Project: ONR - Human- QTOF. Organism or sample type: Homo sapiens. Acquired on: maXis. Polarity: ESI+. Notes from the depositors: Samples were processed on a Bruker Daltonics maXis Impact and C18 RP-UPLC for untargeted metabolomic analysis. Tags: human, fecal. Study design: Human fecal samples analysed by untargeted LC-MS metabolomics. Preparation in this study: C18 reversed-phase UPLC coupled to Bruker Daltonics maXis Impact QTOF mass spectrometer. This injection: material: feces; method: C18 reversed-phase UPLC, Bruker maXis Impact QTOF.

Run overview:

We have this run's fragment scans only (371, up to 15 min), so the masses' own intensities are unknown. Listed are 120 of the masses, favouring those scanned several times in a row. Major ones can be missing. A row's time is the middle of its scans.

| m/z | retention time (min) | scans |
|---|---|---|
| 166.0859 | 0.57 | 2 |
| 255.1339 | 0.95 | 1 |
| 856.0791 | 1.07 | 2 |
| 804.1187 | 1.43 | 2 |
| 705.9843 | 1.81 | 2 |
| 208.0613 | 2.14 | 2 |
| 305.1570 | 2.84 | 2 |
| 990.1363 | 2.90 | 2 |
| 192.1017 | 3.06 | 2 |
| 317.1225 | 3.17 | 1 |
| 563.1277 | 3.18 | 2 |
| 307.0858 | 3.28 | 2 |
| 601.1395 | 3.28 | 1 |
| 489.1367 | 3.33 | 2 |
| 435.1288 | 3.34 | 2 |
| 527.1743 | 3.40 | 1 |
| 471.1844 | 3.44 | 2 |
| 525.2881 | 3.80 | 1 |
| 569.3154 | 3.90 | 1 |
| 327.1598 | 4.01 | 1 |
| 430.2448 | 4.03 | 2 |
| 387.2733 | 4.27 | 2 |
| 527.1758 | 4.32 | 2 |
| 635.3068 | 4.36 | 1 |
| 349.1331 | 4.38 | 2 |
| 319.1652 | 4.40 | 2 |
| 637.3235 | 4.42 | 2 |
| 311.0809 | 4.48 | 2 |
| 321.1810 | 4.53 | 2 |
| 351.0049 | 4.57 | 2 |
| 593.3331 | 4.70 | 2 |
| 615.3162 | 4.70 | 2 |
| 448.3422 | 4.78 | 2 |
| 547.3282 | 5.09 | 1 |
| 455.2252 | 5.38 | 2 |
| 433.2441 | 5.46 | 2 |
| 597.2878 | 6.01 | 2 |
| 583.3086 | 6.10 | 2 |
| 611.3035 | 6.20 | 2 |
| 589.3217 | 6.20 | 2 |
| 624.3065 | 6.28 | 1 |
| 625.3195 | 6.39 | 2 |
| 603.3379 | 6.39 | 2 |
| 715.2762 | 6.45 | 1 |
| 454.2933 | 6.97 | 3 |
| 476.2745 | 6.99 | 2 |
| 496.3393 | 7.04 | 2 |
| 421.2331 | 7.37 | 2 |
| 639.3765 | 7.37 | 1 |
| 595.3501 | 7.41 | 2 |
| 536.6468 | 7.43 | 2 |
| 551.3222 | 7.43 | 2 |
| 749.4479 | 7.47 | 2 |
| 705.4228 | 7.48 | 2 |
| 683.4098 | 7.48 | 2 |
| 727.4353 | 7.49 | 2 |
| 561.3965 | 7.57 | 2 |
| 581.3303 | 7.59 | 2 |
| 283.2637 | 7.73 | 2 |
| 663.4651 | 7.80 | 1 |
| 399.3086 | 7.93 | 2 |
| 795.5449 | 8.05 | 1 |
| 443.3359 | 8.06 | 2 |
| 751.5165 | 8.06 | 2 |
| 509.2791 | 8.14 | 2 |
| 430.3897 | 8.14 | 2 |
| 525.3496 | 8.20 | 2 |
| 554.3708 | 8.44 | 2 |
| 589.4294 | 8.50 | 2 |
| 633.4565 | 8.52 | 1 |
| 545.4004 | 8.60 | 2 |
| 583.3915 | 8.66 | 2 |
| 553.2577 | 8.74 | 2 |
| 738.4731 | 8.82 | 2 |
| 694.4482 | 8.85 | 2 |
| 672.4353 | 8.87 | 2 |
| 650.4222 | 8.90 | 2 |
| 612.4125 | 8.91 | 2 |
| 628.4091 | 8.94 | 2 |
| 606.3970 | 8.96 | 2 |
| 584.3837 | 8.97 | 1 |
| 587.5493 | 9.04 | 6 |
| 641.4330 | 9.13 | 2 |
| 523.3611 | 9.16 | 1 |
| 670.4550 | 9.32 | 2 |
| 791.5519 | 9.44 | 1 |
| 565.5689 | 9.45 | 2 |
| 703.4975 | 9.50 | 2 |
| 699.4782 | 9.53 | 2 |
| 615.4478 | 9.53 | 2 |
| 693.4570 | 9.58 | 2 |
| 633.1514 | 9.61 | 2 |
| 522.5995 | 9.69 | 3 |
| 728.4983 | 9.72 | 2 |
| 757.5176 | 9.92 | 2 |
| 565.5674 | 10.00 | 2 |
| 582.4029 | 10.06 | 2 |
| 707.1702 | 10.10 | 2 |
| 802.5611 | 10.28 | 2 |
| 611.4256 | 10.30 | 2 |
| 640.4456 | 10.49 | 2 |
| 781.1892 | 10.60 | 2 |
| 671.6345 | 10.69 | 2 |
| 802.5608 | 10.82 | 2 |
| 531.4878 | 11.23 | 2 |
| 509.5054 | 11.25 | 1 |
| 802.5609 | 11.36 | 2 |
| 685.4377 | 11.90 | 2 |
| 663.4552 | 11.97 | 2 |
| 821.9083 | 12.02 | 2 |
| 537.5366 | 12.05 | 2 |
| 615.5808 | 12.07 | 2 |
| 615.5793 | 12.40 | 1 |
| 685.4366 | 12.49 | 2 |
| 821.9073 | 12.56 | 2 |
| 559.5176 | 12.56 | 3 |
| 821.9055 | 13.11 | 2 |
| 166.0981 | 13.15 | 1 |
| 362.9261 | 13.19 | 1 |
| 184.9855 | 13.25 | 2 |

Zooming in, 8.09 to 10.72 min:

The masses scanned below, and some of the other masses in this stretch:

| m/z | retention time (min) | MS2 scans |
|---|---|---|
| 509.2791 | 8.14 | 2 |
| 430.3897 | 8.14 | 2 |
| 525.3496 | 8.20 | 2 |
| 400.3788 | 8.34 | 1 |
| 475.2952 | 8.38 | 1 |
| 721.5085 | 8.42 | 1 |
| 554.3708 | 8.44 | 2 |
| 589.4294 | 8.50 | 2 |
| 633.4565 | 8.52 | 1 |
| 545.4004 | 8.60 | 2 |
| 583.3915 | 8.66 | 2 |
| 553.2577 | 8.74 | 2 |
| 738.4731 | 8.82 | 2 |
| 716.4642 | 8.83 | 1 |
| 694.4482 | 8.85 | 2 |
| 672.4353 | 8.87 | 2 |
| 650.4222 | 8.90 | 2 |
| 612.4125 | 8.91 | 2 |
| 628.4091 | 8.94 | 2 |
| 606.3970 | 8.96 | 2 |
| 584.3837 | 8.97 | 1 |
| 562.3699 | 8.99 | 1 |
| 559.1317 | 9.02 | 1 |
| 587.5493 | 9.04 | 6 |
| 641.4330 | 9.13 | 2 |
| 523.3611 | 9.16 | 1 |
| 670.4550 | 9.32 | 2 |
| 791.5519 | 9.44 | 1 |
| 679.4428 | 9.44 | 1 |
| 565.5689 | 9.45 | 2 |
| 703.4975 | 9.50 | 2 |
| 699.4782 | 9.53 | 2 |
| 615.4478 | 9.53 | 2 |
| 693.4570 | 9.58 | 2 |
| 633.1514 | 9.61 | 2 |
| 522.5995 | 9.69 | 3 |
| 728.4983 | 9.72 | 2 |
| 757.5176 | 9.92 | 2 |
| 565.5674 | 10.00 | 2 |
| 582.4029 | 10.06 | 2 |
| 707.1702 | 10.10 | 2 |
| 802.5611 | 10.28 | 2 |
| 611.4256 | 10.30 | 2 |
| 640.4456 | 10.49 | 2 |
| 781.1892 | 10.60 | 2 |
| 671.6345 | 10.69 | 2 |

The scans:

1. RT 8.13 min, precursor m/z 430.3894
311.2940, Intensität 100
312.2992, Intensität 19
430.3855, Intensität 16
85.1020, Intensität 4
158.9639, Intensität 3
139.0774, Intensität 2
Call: [M]+ of C25H52NO4; a weak lead is bis(2-hydroxyethyl)-methyl-(2-octadecanoyloxyethyl)azanium, CCCCCCCCCCCCCCCCCC(=O)OCC[N+](C)(CCO)CCO or something close to it. Confidence 0.62.

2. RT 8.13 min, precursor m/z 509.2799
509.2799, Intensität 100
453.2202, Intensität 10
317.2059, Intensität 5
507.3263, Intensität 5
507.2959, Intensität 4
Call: Ion formula probably C29H43NaO4P+. This ion alone may not settle the call.

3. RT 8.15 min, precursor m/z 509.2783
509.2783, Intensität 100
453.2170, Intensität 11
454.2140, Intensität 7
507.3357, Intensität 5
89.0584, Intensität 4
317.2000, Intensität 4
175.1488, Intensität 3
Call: Mass differences fit C4H8 to 453.2170. Likely formula C29H43O4P ([M+Na]+, ion C29H43NaO4P+). This ion alone may not settle the call. Confidence 0.82.

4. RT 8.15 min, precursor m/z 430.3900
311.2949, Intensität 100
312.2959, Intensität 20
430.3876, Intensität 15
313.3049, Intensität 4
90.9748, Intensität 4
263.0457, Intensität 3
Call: [M]+ of C25H52NO4; a weak lead is bis(2-hydroxyethyl)-methyl-(2-octadecanoyloxyethyl)azanium, CCCCCCCCCCCCCCCCCC(=O)OCC[N+](C)(CCO)CCO or something close to it. Confidence 0.62.

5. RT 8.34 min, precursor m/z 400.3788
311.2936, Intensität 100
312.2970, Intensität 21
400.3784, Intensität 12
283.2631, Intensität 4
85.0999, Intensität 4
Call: Ion formula probably C24H50NO3+. Confidence 0.86.
Structure candidates for C24H50NO3 [M]+, most likely first: 2-hydroxyethyl-dimethyl-(2-octadecanoyloxyethyl)azanium, CCCCCCCCCCCCCCCCCC(=O)OCC[N+](C)(C)CCO (45%) | not listed (55%)

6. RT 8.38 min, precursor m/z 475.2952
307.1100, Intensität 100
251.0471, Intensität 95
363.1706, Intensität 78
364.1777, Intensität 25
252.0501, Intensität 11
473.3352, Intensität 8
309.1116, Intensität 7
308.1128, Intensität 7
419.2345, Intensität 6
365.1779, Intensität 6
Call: Tentatively bis(2,4-ditert-butylphenyl) hydrogen phosphate, CC(C)(C)c1ccc(OP(=O)(O)Oc2ccc(C(C)(C)C)cc2C(C)(C)C)c(C(C)(C)C)c1 (C28H43O4P, [M+H]+). Confidence 0.57. Class: Organic phosphoric acids and derivatives.
Structure candidates for C28H43O4P [M+H]+, most likely first: bis(2,4-ditert-butylphenyl) hydrogen phosphate, CC(C)(C)c1ccc(OP(=O)(O)Oc2ccc(C(C)(C)C)cc2C(C)(C)C)c(C(C)(C)C)c1 (57%) | not listed (43%)

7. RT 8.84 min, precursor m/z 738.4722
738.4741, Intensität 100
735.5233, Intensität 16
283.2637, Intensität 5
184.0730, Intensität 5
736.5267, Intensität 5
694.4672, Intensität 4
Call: Ion formula probably C40H69NO9P+.

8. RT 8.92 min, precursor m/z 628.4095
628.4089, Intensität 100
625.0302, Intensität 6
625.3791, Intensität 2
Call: Ion formula probably C30H62NO10S+. This scan alone may not settle the call.

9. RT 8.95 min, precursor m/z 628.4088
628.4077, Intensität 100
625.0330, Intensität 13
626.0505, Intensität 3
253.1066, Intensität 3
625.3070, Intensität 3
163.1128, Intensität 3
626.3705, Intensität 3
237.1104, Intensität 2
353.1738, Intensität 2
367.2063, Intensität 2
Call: Ion formula probably C30H62NO10S+. This scan alone may not settle the call.

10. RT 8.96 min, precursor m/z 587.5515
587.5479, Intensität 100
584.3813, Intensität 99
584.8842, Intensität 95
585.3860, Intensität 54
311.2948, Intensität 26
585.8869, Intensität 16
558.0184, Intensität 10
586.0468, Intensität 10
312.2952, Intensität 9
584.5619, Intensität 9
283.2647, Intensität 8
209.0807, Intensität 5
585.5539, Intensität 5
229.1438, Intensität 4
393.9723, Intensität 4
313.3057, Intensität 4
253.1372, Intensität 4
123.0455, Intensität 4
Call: Ion formula probably C36H72N2NaO2+. This ion alone may not settle the call. Much of the strong signal is not assigned to this ion.

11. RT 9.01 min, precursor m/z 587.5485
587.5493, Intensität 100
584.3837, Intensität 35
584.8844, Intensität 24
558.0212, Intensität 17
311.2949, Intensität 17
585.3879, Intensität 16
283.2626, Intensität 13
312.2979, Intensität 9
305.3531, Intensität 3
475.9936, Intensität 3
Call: Ion formula probably C36H72N2NaO2+. This ion alone may not settle the call.

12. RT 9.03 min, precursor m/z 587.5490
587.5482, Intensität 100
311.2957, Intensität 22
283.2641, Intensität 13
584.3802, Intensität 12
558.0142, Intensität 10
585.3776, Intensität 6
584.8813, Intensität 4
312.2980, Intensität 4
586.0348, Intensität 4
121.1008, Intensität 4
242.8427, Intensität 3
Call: Ion formula probably C36H72N2NaO2+. This ion alone may not settle the call.

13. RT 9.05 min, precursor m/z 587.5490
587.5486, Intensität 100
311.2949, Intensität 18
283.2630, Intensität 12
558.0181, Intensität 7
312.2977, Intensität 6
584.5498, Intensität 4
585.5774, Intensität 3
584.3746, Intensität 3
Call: Ion formula probably C36H72N2NaO2+. This ion alone may not settle the call. Confidence 0.73.

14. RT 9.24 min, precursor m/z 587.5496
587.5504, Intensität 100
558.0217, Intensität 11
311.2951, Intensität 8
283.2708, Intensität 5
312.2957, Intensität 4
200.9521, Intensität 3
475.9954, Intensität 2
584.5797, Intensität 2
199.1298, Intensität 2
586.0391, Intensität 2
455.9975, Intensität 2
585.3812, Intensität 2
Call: Composition C36H72N2NaO2+; not identified further. This ion alone may not settle the call.

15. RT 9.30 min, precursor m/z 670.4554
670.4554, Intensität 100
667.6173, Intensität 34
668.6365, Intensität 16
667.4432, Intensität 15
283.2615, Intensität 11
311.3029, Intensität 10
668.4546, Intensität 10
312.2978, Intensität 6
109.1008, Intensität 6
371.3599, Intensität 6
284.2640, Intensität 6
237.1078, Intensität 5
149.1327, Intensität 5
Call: Fragments with one fitting formula: 149.1327 C11H17+, 109.1008 C8H13+. Formula: undetermined. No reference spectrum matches.

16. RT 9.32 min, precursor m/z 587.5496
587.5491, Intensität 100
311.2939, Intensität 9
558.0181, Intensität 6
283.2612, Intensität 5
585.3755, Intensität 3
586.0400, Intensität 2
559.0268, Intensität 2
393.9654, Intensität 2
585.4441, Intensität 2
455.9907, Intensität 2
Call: Composition C36H72N2NaO2+; not identified further. This ion alone may not settle the call.

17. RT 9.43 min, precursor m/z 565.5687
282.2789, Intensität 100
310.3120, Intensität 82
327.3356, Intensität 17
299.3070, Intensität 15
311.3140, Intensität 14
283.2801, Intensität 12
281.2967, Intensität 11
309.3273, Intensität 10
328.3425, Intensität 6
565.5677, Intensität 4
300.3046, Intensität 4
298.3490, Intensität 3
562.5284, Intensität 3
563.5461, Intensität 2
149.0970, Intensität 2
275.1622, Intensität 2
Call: [M+H]+ of C36H72N2O2; probably N-[2-(hexadecanoylamino)ethyl]octadecanamide, CCCCCCCCCCCCCCCCCC(=O)NCCNC(=O)CCCCCCCCCCCCCCC or a near isomer. Confidence 0.73. Class: Fatty Acyls.

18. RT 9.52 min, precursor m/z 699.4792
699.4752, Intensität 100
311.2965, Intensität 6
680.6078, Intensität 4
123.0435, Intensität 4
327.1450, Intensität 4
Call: Ion formula probably C40H68NaO8+. This scan alone may not settle the call.

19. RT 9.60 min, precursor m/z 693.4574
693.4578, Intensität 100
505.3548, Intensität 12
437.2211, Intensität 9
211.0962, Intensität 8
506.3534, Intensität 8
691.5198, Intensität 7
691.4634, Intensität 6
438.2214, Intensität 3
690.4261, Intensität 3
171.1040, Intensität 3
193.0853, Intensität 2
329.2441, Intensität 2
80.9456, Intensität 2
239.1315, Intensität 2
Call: Ion formula probably C37H66NaO10+.

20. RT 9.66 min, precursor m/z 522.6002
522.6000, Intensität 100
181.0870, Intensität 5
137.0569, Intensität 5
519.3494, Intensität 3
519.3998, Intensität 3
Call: Ion formula probably C36H76N+.

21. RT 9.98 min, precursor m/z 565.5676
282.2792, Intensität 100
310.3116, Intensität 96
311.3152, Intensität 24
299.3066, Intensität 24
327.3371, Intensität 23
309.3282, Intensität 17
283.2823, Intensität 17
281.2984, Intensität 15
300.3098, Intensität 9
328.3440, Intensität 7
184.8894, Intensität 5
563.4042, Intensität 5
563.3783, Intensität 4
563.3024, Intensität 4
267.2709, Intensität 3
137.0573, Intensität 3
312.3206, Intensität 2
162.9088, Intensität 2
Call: [M+H]+ of C36H72N2O2; probably N-[2-(hexadecanoylamino)ethyl]octadecanamide, CCCCCCCCCCCCCCCCCC(=O)NCCNC(=O)CCCCCCCCCCCCCCC or a near isomer. Confidence 0.73. Class: Fatty Acyls.

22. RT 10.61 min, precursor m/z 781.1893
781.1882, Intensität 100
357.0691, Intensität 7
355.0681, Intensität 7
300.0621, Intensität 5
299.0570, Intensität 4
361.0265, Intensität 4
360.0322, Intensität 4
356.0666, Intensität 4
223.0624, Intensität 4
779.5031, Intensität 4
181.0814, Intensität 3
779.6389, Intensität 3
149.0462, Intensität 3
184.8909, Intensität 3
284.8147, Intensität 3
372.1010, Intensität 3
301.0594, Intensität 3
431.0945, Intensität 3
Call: Reads as siloxane background ion. This scan alone may not settle the call. Confidence 0.93.

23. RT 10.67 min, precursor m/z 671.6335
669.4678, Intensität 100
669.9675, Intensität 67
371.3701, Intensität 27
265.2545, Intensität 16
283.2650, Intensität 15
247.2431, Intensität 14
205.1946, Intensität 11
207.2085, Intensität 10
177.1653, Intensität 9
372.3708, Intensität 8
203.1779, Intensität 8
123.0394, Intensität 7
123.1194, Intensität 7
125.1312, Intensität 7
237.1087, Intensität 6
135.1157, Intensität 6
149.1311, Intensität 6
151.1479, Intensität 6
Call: Fragments with one fitting formula: 151.1479 C11H19+, 125.1312 C9H17+. Formula: undetermined. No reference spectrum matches.

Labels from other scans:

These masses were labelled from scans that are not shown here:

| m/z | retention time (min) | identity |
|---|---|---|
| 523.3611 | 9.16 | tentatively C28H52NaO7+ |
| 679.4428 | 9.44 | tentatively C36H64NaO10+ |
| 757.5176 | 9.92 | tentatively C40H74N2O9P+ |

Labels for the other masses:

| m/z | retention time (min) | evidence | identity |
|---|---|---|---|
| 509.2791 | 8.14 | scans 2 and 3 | probably C29H43O4P [M+Na]+ |
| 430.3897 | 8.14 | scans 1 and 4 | tentatively bis(2-hydroxyethyl)-methyl-(2-octadecanoyloxyethyl)azanium or an isomer, C25H52NO4 [M]+, usually a lab contaminant |
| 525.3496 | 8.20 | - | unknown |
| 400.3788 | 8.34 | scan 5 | tentatively C24H50NO3+ |
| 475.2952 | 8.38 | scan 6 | tentatively bis(2,4-ditert-butylphenyl) hydrogen phosphate, C28H43O4P [M+H]+, usually a lab contaminant |
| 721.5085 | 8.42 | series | likely an ethoxylated polymer, one of a series 44.026 Da apart in neutral mass |
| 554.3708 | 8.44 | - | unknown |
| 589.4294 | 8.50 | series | likely an ethoxylated polymer, one of a series 44.026 Da apart in neutral mass |
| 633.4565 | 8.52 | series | likely an ethoxylated polymer, one of a series 44.026 Da apart in neutral mass |
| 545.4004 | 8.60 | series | likely an ethoxylated polymer, one of a series 44.026 Da apart in neutral mass |
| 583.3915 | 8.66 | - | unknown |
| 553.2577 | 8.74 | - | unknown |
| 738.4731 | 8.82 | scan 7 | tentatively C40H69NO9P+, in a PEG-type series, so probably a contaminant |
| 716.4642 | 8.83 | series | likely an ethoxylated polymer, one of a series 44.026 Da apart in neutral mass |
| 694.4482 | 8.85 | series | likely an ethoxylated polymer, one of a series 44.026 Da apart in neutral mass |
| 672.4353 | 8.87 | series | likely an ethoxylated polymer, one of a series 44.026 Da apart in neutral mass |
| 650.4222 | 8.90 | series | likely an ethoxylated polymer, one of a series 44.026 Da apart in neutral mass |
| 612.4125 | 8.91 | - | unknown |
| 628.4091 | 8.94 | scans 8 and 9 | tentatively C30H62NO10S+, in a PEG-type series, so probably a contaminant |
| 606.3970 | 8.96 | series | likely an ethoxylated polymer, one of a series 44.026 Da apart in neutral mass |
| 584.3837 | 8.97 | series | likely an ethoxylated polymer, one of a series 44.026 Da apart in neutral mass |
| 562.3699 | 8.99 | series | likely an ethoxylated polymer, one of a series 44.026 Da apart in neutral mass |
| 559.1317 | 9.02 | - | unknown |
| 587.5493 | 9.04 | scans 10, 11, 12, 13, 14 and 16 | tentatively C36H72N2NaO2+ (the spectrum may be mixed) |
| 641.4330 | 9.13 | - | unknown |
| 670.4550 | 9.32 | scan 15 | unknown |
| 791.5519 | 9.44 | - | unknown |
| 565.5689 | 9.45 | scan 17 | likely N-[2-(hexadecanoylamino)ethyl]octadecanamide or an isomer, C36H72N2O2 [M+H]+, usually a lab contaminant |
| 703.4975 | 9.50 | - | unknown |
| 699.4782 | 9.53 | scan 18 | tentatively C40H68NaO8+ |
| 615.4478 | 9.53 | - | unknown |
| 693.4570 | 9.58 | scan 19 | tentatively C37H66NaO10+ |
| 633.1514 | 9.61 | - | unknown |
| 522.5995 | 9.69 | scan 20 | tentatively C36H76N+ |
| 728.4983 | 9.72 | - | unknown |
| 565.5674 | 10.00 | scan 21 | likely N-[2-(hexadecanoylamino)ethyl]octadecanamide or an isomer, C36H72N2O2 [M+H]+, usually a lab contaminant |
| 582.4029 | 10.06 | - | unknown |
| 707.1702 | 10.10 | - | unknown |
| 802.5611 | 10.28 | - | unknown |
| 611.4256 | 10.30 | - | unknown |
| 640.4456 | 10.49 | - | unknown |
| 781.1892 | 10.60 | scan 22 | probably a siloxane background ion |
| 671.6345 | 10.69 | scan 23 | unknown |